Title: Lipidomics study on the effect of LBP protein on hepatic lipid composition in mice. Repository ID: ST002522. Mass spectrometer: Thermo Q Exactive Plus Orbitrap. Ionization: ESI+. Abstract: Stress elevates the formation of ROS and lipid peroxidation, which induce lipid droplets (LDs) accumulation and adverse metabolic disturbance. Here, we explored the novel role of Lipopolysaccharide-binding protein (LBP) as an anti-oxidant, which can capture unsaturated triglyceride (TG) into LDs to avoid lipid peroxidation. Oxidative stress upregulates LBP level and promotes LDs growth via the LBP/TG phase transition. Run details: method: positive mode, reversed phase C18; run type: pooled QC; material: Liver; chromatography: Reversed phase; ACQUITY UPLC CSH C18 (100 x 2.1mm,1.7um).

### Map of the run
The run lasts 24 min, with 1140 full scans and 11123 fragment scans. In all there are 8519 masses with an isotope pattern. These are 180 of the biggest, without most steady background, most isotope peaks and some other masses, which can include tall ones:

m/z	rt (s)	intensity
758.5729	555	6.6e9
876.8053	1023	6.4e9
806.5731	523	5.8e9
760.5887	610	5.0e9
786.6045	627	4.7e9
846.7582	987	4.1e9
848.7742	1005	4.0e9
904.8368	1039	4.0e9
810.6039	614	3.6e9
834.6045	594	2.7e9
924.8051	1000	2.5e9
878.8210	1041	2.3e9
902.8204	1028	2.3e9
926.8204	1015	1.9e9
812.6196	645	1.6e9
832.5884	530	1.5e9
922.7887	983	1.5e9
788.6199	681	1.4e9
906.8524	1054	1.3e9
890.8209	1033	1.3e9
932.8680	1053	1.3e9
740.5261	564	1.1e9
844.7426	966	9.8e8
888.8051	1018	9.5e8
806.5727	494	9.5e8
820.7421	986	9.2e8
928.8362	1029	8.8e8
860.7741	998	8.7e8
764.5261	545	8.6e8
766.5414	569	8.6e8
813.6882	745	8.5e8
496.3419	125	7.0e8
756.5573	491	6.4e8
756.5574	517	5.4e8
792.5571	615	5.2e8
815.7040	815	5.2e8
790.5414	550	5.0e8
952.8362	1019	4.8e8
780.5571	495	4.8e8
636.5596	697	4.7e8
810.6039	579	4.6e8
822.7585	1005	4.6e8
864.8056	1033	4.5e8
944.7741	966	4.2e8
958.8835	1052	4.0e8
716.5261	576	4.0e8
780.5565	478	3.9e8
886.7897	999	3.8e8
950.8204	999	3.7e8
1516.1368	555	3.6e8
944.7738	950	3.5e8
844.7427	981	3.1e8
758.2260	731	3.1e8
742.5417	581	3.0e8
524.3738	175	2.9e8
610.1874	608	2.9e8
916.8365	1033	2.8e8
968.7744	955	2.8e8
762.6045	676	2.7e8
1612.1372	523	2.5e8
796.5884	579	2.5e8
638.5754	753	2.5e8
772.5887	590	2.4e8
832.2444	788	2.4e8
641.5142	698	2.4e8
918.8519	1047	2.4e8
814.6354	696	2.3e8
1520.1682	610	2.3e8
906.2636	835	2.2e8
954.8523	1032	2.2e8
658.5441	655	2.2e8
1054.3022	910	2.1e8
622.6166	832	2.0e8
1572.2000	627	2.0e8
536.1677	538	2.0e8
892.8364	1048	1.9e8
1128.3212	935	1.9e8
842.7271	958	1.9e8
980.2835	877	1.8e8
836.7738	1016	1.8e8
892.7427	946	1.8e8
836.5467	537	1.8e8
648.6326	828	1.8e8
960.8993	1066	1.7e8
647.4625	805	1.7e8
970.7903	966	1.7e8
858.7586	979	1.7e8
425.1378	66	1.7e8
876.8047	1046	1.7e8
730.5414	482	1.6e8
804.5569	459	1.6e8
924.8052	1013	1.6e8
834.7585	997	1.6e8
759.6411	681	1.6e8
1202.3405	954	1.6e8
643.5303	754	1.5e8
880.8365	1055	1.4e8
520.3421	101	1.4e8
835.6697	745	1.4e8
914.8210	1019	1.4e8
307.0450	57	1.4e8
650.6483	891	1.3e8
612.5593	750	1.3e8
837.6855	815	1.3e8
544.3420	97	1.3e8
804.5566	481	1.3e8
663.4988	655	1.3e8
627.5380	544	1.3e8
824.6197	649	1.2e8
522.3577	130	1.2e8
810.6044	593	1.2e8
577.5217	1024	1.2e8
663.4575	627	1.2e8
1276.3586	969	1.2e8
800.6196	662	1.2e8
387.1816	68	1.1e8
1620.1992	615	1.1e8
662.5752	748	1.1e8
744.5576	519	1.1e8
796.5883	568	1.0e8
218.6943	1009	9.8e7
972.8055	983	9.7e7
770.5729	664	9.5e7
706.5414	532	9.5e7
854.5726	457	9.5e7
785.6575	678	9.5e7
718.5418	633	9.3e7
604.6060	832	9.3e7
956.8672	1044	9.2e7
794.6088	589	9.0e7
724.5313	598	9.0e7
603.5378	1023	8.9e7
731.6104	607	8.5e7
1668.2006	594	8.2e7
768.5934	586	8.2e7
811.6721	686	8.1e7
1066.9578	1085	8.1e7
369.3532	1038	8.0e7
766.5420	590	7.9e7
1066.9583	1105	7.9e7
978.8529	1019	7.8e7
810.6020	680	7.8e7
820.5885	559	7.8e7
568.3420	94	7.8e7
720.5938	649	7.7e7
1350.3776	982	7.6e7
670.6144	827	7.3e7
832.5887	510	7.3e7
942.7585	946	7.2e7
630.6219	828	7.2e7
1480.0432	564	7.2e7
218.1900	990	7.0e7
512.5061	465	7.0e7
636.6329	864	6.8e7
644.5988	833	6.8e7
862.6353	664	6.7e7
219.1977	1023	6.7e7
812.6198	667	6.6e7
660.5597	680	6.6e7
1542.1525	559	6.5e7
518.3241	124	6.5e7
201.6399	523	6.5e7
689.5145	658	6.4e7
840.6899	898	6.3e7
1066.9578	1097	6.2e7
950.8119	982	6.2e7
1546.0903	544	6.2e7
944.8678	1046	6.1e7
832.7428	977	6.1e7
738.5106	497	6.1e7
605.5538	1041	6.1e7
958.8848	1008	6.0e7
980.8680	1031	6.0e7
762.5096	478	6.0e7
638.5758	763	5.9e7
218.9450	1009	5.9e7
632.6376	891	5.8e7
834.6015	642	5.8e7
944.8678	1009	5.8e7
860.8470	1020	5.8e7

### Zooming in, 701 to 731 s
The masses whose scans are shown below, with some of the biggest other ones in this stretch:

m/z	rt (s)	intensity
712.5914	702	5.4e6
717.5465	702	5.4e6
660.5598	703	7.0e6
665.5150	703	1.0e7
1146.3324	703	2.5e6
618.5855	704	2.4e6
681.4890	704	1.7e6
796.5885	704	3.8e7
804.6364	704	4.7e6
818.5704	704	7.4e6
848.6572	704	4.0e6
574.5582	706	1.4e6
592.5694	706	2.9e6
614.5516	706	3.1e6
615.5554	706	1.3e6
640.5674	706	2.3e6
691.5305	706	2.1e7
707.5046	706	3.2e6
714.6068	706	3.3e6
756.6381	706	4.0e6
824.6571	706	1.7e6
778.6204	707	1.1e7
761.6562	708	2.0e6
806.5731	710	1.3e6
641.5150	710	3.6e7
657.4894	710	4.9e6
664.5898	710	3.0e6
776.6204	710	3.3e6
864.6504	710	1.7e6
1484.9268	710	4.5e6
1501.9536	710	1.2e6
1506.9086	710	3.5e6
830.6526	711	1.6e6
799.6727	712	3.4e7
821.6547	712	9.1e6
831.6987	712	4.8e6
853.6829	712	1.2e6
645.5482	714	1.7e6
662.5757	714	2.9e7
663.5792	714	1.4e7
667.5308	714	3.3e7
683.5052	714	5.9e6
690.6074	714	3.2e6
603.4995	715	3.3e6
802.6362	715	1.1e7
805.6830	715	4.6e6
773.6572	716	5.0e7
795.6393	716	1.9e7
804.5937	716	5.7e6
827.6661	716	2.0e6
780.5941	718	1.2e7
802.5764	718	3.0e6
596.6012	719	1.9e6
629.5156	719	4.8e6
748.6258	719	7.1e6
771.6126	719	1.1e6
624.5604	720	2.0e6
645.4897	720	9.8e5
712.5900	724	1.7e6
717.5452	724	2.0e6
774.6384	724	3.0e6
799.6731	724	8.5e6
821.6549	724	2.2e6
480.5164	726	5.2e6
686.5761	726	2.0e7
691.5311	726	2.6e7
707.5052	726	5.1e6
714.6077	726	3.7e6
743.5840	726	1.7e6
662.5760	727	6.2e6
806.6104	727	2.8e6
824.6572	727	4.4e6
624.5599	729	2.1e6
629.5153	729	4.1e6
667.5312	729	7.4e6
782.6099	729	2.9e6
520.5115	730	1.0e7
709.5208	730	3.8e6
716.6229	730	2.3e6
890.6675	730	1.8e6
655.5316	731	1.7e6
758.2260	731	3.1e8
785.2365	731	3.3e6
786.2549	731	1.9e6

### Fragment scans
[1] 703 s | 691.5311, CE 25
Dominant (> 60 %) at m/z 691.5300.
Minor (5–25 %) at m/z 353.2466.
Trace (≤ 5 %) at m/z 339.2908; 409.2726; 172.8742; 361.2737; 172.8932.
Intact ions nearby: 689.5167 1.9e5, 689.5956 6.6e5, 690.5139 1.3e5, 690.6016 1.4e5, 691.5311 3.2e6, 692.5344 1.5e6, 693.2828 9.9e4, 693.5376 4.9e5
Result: Ion formula C43H72NaO5+; adduct and structure open.

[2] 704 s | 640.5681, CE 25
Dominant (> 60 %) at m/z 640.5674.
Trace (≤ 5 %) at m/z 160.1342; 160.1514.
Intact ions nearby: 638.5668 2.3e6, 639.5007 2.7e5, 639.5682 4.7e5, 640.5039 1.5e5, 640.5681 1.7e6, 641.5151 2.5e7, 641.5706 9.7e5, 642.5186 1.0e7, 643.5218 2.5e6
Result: Tentatively the lipid Cer 40:3;O2 (C40H75NO3, [M+Na]+). Another ion of the same compound would help confirm this.
Assigned peaks:
  160.1342 C8H18NO2+
  640.5674 C40H75NNaO3+ precursor

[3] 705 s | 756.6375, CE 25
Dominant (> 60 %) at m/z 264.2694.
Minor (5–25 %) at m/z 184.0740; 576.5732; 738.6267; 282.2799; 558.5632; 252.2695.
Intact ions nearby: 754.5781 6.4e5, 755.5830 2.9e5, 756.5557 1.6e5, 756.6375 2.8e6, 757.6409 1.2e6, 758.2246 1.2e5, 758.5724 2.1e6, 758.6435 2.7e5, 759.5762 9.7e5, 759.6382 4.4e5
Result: [M+H]+ of HexCer 18:1;O2/20:0, C44H85NO8 (rule-based lipid annotation).

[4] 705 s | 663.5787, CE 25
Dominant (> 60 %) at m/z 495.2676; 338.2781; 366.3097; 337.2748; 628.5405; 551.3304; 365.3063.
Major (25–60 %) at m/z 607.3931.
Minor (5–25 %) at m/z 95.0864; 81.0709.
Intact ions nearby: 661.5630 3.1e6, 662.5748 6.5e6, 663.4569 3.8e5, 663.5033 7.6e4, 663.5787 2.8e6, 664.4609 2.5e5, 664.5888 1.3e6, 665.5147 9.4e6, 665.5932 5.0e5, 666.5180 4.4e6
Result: Ion formula probably C41H76NO5+. The selected precursor is its M+1 isotope peak.

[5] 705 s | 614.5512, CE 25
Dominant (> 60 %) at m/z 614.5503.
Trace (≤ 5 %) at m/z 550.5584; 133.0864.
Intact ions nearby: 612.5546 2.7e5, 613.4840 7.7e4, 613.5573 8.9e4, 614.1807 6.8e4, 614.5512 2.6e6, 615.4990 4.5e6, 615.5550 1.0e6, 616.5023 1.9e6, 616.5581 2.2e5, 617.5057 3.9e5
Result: Tentatively the lipid Cer 38:2;O2 (C38H73NO3, [M+Na]+). Another ion of the same compound would help confirm this.
Assigned peaks:
  550.5584 C36H72NO2+ (loss of C2HNaO)
  614.5503 C38H73NNaO3+ precursor

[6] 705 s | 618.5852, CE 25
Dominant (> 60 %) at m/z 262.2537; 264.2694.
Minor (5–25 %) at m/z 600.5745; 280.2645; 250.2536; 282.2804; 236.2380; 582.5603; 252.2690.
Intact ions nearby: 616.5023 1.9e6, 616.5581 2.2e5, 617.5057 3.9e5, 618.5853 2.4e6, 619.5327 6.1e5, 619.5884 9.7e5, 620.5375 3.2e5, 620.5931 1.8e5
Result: Elutes with scan 2, and together they fit one molecule, C40H75NO3, as [M+Na]+ there and [M+H]+ here. Lipid: Cer 40:3;O2 (C40H75NO3, [M+H]+). Only the total of carbons and double bonds is known.
Assigned peaks:
  282.2804 C18H36NO+
  600.5745 C40H74NO2+ (loss of H2O)

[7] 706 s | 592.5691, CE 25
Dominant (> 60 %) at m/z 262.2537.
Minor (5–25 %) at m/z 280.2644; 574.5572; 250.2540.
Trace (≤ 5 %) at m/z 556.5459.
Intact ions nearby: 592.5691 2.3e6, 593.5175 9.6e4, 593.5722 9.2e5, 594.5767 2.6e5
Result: Elutes with scan 5, and together they fit one molecule, C38H73NO3, as [M+Na]+ there and [M+H]+ here. The ion is then C38H74NO3+.

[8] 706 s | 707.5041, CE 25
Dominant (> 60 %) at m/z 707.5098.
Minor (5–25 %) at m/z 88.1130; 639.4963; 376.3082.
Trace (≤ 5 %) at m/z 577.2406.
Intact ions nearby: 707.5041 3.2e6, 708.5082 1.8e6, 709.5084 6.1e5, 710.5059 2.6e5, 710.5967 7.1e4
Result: Ion formula C43H72KO5+; adduct and structure open. Another ion of the same compound would help confirm this.

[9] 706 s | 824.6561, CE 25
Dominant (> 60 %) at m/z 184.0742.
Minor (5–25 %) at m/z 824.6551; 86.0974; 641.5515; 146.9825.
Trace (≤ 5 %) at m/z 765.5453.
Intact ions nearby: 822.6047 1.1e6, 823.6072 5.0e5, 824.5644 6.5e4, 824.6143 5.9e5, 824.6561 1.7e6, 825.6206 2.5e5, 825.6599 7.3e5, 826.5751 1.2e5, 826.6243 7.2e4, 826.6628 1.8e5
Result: Lipid PC O-40:4 (C48H90NO7P, [M+H]+); chains and positions are not fixed.
Assigned peaks:
  86.0974 C5H12N+
  184.0742 C5H15NO4P+
  824.6551 C48H91NO7P+ precursor

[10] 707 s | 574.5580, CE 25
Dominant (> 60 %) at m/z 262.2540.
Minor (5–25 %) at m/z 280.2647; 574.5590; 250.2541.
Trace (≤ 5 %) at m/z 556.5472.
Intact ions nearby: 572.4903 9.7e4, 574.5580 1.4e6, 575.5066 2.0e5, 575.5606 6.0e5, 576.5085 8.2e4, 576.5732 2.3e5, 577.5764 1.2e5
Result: Ion formula C38H72NO2+; adduct and structure open.

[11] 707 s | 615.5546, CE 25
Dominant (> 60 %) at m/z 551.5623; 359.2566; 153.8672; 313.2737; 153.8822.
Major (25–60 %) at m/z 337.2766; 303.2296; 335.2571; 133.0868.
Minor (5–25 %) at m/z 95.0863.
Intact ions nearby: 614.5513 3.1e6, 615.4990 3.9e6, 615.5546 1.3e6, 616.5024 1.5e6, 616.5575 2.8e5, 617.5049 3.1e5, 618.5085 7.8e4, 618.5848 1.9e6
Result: Low-mass fragments fit 133.0868 C6H13O3+, 95.0863 C7H11+. Possible markers: 133.0868 (polyethylene glycol unit). The spectrum may be mixed.

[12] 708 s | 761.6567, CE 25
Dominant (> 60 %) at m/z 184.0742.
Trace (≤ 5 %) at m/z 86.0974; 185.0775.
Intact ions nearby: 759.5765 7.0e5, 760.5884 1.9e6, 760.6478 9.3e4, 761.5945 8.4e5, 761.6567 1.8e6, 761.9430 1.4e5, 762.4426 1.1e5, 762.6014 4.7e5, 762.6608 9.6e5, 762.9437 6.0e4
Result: Likely formula C43H89N2O6P ([M+H]+, ion C43H90N2O6P+). Likely class: Sphingolipids.
Assigned peaks:
  184.0742 C5H15NO4P+

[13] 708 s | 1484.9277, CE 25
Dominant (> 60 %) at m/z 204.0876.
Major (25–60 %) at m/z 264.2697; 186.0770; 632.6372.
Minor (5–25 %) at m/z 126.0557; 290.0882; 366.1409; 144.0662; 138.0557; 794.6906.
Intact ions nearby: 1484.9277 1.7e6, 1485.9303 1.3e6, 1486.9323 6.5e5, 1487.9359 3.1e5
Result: Tentatively CCCCCCCCCCCCCC=CC(O)C(COC1OC(CO)C(OC2OC(CO)C(OC3OC(CO)C(O)C(O)C3NC(C)=O)C(OC3(C(=O)O)CC(O)C(NC(=O)CO)C(C(O)C(O)CO)O3)C2O)C(O)C1O)NC(=O)CCCCCCCCCCCCCCCCCCCCCCC or a related isomer (C73H133N3O27, [M+H]+).
Assigned peaks:
  126.0557 C6H8NO2+
  138.0557 C7H8NO2+
  144.0662 C6H10NO3+
  186.0770 C8H12NO4+
  204.0876 C8H14NO5+
  366.1409 C24H18N2O2+•

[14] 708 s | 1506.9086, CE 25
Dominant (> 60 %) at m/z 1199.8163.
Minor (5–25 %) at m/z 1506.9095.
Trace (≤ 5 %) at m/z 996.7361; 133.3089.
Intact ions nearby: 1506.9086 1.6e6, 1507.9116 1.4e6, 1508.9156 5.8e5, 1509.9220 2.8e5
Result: Elutes with scan 13, and the two masses fit one molecule, C73H133N3O27, as [M+H]+ there and [M+Na]+ here. Tentatively CCCCCCCCCCCCCC=CC(O)C(COC1OC(CO)C(OC2OC(CO)C(OC3OC(CO)C(O)C(O)C3NC(C)=O)C(OC3(C(=O)O)CC(O)C(NC(=O)CO)C(C(O)C(O)CO)O3)C2O)C(O)C1O)NC(=O)CCCCCCCCCCCCCCCCCCCCCCC or a related isomer (C73H133N3O27, [M+Na]+).
Chance of each structure for C73H133N3O27 [M+Na]+:
  CCCCCCCCCCCCCC=CC(O)C(COC1OC(CO)C(OC2OC(CO)C(OC3OC(CO)C(O)C(O)C3NC(C)=O)C(OC3(C(=O)O)CC(O)C(NC(=O)CO)C(C(O)C(O)CO)O3)C2O)C(O)C1O)NC(=O)CCCCCCCCCCCCCCCCCCCCCCC (21%)
  something else (79%)

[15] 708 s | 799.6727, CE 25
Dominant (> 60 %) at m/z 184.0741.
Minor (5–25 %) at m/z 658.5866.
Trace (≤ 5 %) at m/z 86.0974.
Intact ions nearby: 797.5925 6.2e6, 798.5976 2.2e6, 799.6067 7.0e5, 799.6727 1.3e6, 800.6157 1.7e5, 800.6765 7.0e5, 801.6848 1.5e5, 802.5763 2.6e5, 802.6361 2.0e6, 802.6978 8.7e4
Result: Lipid SM 41:2;O2 (C46H91N2O6P, [M+H]+); chains and positions are not fixed.
Assigned peaks:
  86.0974 C5H12N+
  184.0741 C5H15NO4P+

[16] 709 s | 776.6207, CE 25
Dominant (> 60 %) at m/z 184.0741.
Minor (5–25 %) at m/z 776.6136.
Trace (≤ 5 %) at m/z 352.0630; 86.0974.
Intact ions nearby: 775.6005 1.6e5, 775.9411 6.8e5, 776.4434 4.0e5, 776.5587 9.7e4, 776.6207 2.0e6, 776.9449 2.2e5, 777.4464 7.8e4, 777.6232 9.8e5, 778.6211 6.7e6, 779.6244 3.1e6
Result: Lipid PC 35:0 (C43H86NO8P, [M+H]+); chains and positions are not fixed.
Assigned peaks:
  184.0741 C5H15NO4P+

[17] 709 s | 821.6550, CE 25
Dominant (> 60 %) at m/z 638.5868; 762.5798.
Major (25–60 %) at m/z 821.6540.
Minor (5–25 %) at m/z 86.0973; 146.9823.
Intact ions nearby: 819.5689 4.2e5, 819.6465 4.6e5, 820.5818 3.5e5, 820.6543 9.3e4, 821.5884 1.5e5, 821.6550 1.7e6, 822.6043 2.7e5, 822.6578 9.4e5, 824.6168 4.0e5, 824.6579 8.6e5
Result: Appears at about the same time as scan 15, and the two masses fit one molecule, C46H91N2O6P, as [M+H]+ there and [M+Na]+ here. So this ion is probably C46H91N2NaO6P+.
Assigned peaks:
  86.0973 C5H12N+
  821.6540 C46H91N2NaO6P+ precursor

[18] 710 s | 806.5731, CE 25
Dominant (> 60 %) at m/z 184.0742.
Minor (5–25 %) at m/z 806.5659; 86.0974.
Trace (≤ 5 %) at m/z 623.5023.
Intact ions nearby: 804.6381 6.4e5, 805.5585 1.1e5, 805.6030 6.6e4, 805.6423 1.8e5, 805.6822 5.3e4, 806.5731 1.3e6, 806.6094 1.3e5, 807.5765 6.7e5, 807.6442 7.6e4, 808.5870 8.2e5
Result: Likely formula C46H80NO8P ([M+H]+, ion C46H81NO8P+). Likely class: Glycerophospholipids.
Assigned peaks:
  86.0974 C5H12N+
  184.0742 C5H15NO4P+

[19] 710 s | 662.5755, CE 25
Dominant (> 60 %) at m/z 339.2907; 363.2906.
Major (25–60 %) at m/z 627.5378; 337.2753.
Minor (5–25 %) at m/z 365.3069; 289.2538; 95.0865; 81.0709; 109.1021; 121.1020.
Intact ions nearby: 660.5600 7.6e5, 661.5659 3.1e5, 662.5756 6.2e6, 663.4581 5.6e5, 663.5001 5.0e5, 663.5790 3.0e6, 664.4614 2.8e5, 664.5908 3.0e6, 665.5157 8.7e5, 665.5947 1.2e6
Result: Lipid: DG 38:4 (C41H72O5, [M+NH4]+).
Assigned peaks:
  81.0709 C6H9+
  95.0865 C7H11+
  109.1021 C8H13+
  121.1020 C9H13+
  337.2753 C21H37O3+
  365.3069 C23H41O3+
  627.5378 C41H71O4+ (loss of H2O + NH3)

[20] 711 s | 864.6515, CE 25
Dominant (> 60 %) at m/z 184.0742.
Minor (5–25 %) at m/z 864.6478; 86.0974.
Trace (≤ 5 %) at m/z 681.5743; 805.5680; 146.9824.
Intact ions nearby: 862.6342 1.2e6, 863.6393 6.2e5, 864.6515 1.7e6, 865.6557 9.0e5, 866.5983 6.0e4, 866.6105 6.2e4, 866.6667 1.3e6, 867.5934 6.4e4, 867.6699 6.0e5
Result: Likely formula C50H90NO8P ([M+H]+, ion C50H91NO8P+).
Assigned peaks:
  86.0974 C5H12N+
  184.0742 C5H15NO4P+
  864.6478 C50H91NO8P+ precursor

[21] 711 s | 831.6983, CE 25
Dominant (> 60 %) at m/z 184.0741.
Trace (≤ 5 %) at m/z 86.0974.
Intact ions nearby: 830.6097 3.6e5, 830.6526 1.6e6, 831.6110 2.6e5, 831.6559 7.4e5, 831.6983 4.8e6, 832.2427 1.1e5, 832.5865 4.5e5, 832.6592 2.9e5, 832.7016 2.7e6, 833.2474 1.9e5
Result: Ion formula probably C47H96N2O7P+. Another ion of the same compound would help confirm this.
Assigned peaks:
  86.0974 C5H12N+
  184.0741 C5H15NO4P+

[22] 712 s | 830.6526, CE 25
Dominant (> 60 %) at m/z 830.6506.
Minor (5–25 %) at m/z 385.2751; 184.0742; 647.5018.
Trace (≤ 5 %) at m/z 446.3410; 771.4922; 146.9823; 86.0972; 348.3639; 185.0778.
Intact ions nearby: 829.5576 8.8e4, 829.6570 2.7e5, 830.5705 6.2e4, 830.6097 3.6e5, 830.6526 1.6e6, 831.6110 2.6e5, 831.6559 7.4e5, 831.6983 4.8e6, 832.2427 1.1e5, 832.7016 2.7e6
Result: Low-mass fragments fit 86.0972 C5H12N+.

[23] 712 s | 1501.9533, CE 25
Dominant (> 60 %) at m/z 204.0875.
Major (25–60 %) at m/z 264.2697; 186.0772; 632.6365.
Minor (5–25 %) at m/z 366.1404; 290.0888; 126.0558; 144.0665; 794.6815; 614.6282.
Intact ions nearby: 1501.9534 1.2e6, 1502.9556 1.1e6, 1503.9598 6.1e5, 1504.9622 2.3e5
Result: Elutes with scan 13, and the two masses fit one molecule, C73H133N3O27, as [M+H]+ there and [M+NH4]+ here. The ion is then C73H137N4O27+.
Assigned peaks:
  126.0558 C6H8NO2+
  144.0665 C6H10NO3+
  186.0772 C8H12NO4+
  204.0875 C8H14NO5+
  290.0888 C11H16NO8+

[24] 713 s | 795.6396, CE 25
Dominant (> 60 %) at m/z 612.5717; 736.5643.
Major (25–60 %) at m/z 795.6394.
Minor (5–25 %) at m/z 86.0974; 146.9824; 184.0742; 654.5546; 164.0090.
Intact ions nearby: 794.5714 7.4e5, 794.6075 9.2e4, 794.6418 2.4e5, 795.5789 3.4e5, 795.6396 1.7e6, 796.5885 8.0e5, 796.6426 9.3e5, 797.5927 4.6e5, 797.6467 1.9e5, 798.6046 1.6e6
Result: Likely formula C44H89N2O6P ([M+Na]+, ion C44H89N2NaO6P+).
Assigned peaks:
  86.0974 C5H12N+
  146.9824 C2H5NaO4P+
  164.0090 C2H8NNaO4P+
  612.5717 C39H75NNaO2+
  795.6394 C44H89N2NaO6P+ precursor

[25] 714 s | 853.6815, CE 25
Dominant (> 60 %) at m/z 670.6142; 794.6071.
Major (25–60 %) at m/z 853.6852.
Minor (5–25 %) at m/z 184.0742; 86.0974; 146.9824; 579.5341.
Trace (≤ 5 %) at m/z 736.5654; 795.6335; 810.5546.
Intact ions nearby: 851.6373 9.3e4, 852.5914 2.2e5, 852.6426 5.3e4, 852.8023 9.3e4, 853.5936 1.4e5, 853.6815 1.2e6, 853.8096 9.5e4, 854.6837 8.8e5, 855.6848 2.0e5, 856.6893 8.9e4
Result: Lipid SM 42:1;O3 (C47H95N2O7P, [M+Na]+); chains and positions are not fixed.
Assigned peaks:
  86.0974 C5H12N+
  146.9824 C2H5NaO4P+
  670.6142 C42H81NNaO3+
  736.5654 C41H80NNaO6P+
  794.6071 C44H86NNaO7P+ (loss of C3H9N)
  795.6335 C45H89NaO7P+ (loss of C2H6N2)
  853.6852 C47H95N2NaO7P+ precursor

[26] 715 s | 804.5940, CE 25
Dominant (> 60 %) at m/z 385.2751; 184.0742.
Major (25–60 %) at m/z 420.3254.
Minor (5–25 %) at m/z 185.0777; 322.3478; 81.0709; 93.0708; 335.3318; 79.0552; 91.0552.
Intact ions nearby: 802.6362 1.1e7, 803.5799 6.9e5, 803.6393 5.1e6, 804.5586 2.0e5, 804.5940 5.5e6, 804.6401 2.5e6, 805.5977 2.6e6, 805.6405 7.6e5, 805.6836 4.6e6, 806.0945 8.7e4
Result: Ion formula C47H83NO7P+; adduct and structure open.
Assigned peaks:
  79.0552 C6H7+
  81.0709 C6H9+
  91.0552 C7H7+
  93.0708 C7H9+
  184.0742 C5H15NO4P+
  385.2751 C18H42O6P+
  420.3254 C26H44O4+•

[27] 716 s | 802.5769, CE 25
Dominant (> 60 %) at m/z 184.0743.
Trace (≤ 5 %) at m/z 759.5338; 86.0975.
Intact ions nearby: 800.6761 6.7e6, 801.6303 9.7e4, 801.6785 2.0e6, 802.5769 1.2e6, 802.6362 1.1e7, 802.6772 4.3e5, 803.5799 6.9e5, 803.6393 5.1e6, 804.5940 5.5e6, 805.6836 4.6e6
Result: Ion formula C45H82NNaO7P+; adduct and structure open. Likely class: Glycerophospholipids. Another ion of the same compound would help confirm this.
Assigned peaks:
  759.5338 C43H77NaO7P+ (loss of C2H5N)

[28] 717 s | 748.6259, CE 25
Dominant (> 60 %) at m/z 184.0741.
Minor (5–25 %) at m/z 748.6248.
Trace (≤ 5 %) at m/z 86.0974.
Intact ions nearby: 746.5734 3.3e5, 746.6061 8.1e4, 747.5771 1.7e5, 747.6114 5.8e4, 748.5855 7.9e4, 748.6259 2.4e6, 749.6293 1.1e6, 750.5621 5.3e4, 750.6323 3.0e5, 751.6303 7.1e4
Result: Lipid PC O-34:0 (C42H86NO7P, [M+H]+); chains and positions are not fixed.
Assigned peaks:
  184.0741 C5H15NO4P+
  748.6248 C42H87NO7P+ precursor

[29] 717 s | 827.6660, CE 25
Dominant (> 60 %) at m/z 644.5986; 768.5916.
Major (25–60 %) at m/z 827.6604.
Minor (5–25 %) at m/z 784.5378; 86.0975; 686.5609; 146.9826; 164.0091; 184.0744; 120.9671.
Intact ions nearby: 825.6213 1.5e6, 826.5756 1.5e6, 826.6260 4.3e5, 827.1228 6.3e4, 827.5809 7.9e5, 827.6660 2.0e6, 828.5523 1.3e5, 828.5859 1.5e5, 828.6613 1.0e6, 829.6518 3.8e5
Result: Ion formula probably C45H93N2NaO7P+. Another ion of the same compound would help confirm this.
Assigned peaks:
  86.0975 C5H12N+
  146.9826 C2H5NaO4P+
  164.0091 C2H8NNaO4P+
  644.5986 C40H79NNaO3+
  768.5916 C42H84NNaO7P+ (loss of C3H9N)
  827.6604 C45H93N2NaO7P+ precursor

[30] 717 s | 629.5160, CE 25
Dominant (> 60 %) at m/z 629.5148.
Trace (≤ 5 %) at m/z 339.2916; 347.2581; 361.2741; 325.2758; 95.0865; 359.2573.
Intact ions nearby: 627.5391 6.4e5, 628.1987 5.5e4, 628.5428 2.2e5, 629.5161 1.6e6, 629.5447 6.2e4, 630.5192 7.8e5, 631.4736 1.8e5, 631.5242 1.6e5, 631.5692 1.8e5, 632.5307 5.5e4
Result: Likely formula C38H70O5 ([M+Na]+, ion C38H70NaO5+).
Assigned peaks:
  95.0865 C7H11+
  325.2758 C20H37O3+
  339.2916 C21H39O3+
  347.2581 C20H36NaO3+
  359.2573 C21H36NaO3+
  361.2741 C21H38NaO3+
  629.5148 C38H70NaO5+ precursor

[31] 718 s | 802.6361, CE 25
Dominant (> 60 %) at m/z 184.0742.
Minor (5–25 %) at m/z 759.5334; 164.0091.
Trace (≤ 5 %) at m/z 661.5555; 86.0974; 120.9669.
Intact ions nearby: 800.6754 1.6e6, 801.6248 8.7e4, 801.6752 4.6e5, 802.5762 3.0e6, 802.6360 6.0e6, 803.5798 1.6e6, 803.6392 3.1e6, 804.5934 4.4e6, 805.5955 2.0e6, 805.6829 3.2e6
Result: Lipid: PC 37:1 (C45H88NO8P, [M+H]+).
Assigned peaks:
  86.0974 C5H12N+
  184.0742 C5H15NO4P+

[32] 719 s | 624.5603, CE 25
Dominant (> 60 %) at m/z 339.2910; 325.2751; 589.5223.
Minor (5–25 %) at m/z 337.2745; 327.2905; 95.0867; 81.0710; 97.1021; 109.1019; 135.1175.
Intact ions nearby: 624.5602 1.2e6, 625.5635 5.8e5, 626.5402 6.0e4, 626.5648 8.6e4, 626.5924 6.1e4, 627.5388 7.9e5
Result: Appears at about the same time as scan 30, and the two masses fit one molecule, C38H70O5, as [M+Na]+ there and [M+NH4]+ here. Level 3: DG 17:1_18:1 | C38H70O5 | [M+NH4]+.
Assigned peaks:
  81.0710 C6H9+
  95.0867 C7H11+
  97.1021 C7H13+
  109.1019 C8H13+
  135.1175 C10H15+
  339.2910 C21H39O3+
  589.5223 C38H69O4+ (loss of H2O + NH3)

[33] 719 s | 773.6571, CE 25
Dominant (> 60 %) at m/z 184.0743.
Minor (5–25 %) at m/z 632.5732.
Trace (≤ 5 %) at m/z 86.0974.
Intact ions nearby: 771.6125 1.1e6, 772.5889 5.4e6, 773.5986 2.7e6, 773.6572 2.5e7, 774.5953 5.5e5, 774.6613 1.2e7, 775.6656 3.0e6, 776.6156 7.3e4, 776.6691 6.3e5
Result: Comes out with scan 24, and together they fit one molecule, C44H89N2O6P, as [M+Na]+ there and [M+H]+ here. Lipid SM 39:1;O2 (C44H89N2O6P, [M+H]+); chains and positions are not fixed.
Assigned peaks:
  86.0974 C5H12N+
  184.0743 C5H15NO4P+

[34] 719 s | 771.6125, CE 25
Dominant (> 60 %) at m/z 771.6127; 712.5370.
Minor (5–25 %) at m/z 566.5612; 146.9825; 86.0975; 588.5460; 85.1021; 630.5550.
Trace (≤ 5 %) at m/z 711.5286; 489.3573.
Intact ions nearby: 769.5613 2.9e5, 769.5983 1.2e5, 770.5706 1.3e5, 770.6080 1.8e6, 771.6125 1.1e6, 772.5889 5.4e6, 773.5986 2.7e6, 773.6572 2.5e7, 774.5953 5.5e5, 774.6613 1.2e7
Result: Low-mass fragments fit 86.0975 C5H12N+, 85.1021 C6H13+.

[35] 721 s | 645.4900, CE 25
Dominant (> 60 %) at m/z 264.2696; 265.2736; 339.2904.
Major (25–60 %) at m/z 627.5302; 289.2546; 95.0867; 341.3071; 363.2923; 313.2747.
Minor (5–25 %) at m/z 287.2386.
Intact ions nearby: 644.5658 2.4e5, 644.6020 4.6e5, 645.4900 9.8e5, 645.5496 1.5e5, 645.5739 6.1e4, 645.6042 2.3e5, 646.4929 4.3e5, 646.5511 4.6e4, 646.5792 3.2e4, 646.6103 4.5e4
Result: Comes out with scan 32, and the two masses fit one molecule, C38H70O5, as [M+NH4]+ there and [M+K]+ here. So this ion is probably C38H70KO5+.

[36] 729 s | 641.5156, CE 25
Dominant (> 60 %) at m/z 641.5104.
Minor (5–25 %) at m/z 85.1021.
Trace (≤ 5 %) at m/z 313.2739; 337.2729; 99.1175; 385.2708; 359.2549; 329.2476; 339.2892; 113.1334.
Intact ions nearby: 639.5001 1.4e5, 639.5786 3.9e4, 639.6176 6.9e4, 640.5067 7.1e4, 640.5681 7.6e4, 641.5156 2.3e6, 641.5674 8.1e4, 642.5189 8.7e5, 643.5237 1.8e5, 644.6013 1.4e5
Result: Low-mass fragments fit 113.1334 C8H17+, 99.1175 C7H15+, 85.1021 C6H13+.

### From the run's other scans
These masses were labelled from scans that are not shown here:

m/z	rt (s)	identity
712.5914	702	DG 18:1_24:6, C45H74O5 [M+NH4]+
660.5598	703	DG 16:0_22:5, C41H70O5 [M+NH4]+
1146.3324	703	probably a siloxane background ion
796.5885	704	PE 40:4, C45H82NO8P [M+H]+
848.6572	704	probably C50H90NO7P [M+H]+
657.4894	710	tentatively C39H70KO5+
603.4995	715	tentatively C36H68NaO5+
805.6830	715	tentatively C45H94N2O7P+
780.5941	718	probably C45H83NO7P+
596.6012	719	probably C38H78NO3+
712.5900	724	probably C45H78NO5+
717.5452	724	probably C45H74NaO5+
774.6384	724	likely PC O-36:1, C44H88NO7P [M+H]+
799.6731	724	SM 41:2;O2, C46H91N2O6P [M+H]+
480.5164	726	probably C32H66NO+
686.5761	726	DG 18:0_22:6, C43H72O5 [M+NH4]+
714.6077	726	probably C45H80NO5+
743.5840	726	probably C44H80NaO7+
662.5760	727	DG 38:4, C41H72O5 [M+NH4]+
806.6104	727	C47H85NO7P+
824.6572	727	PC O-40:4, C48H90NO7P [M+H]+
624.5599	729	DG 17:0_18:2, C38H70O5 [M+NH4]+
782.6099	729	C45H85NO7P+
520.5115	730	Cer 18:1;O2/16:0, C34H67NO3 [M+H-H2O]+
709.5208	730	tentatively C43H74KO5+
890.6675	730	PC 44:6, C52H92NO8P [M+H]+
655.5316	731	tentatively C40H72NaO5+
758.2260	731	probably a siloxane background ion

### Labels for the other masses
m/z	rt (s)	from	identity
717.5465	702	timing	probably [M+Na]+ of the molecule that gives 712.5914 (DG 18:1_24:6)
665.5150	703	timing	probably [M+Na]+ of the molecule that gives 660.5598 (DG 16:0_22:5)
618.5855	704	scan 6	Cer 40:3;O2, C40H75NO3 [M+H]+
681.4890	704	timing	probably [M+K]+ of the molecule that gives 660.5598 (DG 16:0_22:5)
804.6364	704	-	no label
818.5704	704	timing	probably [M+Na]+ of the molecule that gives 796.5885 (PE 40:4)
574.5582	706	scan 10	probably C38H72NO2+
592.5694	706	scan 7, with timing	probably [M+H]+ of the molecule that gives 614.5516 (tentatively Cer 38:2;O2)
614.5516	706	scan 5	tentatively Cer 38:2;O2, C38H73NO3 [M+Na]+
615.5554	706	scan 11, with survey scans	probably an isotope peak of 614.5516
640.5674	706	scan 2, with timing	probably [M+Na]+ of the molecule that gives 618.5855 (Cer 40:3;O2)
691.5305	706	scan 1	probably C43H72NaO5+
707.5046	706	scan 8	probably C43H72KO5+
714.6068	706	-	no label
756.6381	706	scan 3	HexCer 18:1;O2/20:0, C44H85NO8 [M+H]+
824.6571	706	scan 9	PC O-40:4, C48H90NO7P [M+H]+
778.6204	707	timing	probably [M+Na]+ of the molecule that gives 756.6381 (HexCer 18:1;O2/20:0)
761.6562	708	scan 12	probably C43H89N2O6P [M+H]+
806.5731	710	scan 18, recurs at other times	probably C46H80NO8P [M+H]+ (perhaps background, or a peak's tail)
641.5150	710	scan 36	no label
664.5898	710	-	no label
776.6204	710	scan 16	PC 35:0, C43H86NO8P [M+H]+
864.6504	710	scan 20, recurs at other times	probably C50H90NO8P [M+H]+ (perhaps background, or a peak's tail)
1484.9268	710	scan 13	tentatively CCCCCCCCCCCCCC=CC(O)C(COC1OC(CO)C(OC2OC(CO)C(OC3OC(CO)C(O)C(O)C3NC(C)=O)C(OC3(C(=O)O)CC(O)C(NC(=O)CO)C(C(O)C(O)CO)O3)C2O)C(O)C1O)NC(=O)CCCCCCCCCCCCCCCCCCCCCCC or an isomer, C73H133N3O27 [M+H]+
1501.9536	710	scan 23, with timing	probably [M+NH4]+ of the molecule that gives 1484.9268 (C73H133N3O27)
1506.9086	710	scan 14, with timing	probably [M+Na]+ of the molecule that gives 1484.9268 (C73H133N3O27)
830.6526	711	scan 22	no label
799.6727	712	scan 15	SM 41:2;O2, C46H91N2O6P [M+H]+
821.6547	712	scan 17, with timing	probably [M+Na]+ of the molecule that gives 799.6727 (SM 41:2;O2)
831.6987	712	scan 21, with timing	probably [M+H]+ of the molecule that gives 853.6829 (SM 42:1;O3)
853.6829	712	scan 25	SM 42:1;O3, C47H95N2O7P [M+Na]+
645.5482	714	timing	probably [M+H]+ of the molecule that gives 662.5757 (DG 38:4)
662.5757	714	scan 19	DG 38:4, C41H72O5 [M+NH4]+
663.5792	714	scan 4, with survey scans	probably an isotope peak of 662.5757
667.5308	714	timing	probably [M+Na]+ of the molecule that gives 662.5757 (DG 38:4)
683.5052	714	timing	probably [M+K]+ of the molecule that gives 662.5757 (DG 38:4)
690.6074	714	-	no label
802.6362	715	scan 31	PC 37:1, C45H88NO8P [M+H]+
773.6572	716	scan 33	SM 39:1;O2, C44H89N2O6P [M+H]+
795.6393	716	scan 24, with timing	probably [M+Na]+ of the molecule that gives 773.6572 (SM 39:1;O2)
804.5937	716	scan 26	C47H83NO7P+
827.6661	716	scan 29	tentatively C45H93N2NaO7P+
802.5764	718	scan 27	probably C45H82NNaO7P+
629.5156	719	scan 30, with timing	probably [M+Na]+ of the molecule that gives 624.5604 (DG 17:1_18:1)
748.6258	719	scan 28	PC O-34:0, C42H86NO7P [M+H]+
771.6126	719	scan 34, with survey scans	probably an isotope peak of 770.6078
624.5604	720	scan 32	DG 17:1_18:1, C38H70O5 [M+NH4]+
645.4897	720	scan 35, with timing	probably [M+K]+ of the molecule that gives 624.5604 (DG 17:1_18:1)
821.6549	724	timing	probably [M+Na]+ of the molecule that gives 799.6731 (SM 41:2;O2)
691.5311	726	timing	probably [M+Na]+ of the molecule that gives 686.5761 (DG 18:0_22:6)
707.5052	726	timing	probably [M+K]+ of the molecule that gives 686.5761 (DG 18:0_22:6)
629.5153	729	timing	probably [M+Na]+ of the molecule that gives 624.5599 (DG 17:0_18:2)
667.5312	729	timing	probably [M+Na]+ of the molecule that gives 662.5760 (DG 38:4)
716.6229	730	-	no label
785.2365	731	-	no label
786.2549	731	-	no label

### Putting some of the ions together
- At 702 s, 2 masses probably come from one molecule, DG 18:1_24:6 (C45H74O5): 712.5914 [M+NH4]+ and 717.5465 [M+Na]+.
- At 703 s, 3 masses probably come from one molecule, DG 16:0_22:5 (C41H70O5): 660.5598 [M+NH4]+, 665.5150 [M+Na]+ and 681.4890 [M+K]+.
- At 704 s, 2 masses probably come from one molecule, Cer 40:3;O2 (C40H75NO3): 618.5855 [M+H]+ and 640.5674 [M+Na]+.
- At 704 s, 2 masses probably come from one molecule, PE 40:4 (C45H82NO8P): 796.5885 [M+H]+ and 818.5704 [M+Na]+.
- At 706 s, 2 masses probably come from one molecule, HexCer 18:1;O2/20:0 (C44H85NO8): 756.6381 [M+H]+ and 778.6204 [M+Na]+.
- At 706 s, 2 masses probably come from one molecule, tentatively Cer 38:2;O2 (C38H73NO3): 614.5516 [M+Na]+ and 592.5694 [M+H]+.
- At 710 s, 3 masses probably come from one molecule, tentatively CCCCCCCCCCCCCC=CC(O)C(COC1OC(CO)C(OC2OC(CO)C(OC3OC(CO)C(O)C(O)C3NC(C)=O)C(OC3(C(=O)O)CC(O)C(NC(=O)CO)C(C(O)C(O)CO)O3)C2O)C(O)C1O)NC(=O)CCCCCCCCCCCCCCCCCCCCCCC or an isomer (C73H133N3O27): 1484.9268 [M+H]+, 1506.9086 [M+Na]+ and 1501.9536 [M+NH4]+.
- At 712 s, 2 masses probably come from one molecule, SM 41:2;O2 (C46H91N2O6P): 799.6727 [M+H]+ and 821.6547 [M+Na]+.
- At 712 s, 2 masses probably come from one molecule, SM 42:1;O3 (C47H95N2O7P): 853.6829 [M+Na]+ and 831.6987 [M+H]+.
- At 714 s, 4 masses probably come from one molecule, DG 38:4 (C41H72O5): 662.5757 [M+NH4]+, 645.5482 [M+H]+, 667.5308 [M+Na]+ and 683.5052 [M+K]+.
- At 716 s, 2 masses probably come from one molecule, SM 39:1;O2 (C44H89N2O6P): 773.6572 [M+H]+ and 795.6393 [M+Na]+.
- At 720 s, 3 masses probably come from one molecule, DG 17:1_18:1 (C38H70O5): 624.5604 [M+NH4]+, 629.5156 [M+Na]+ and 645.4897 [M+K]+.
- At 724 s, 2 masses probably come from one molecule, SM 41:2;O2 (C46H91N2O6P): 799.6731 [M+H]+ and 821.6549 [M+Na]+.
- At 726 s, 3 masses probably come from one molecule, DG 18:0_22:6 (C43H72O5): 686.5761 [M+NH4]+, 691.5311 [M+Na]+ and 707.5052 [M+K]+.
- At 727 s, 2 masses probably come from one molecule, DG 38:4 (C41H72O5): 662.5760 [M+NH4]+ and 667.5312 [M+Na]+.
- At 729 s, 2 masses probably come from one molecule, DG 17:0_18:2 (C38H70O5): 624.5599 [M+NH4]+ and 629.5153 [M+Na]+.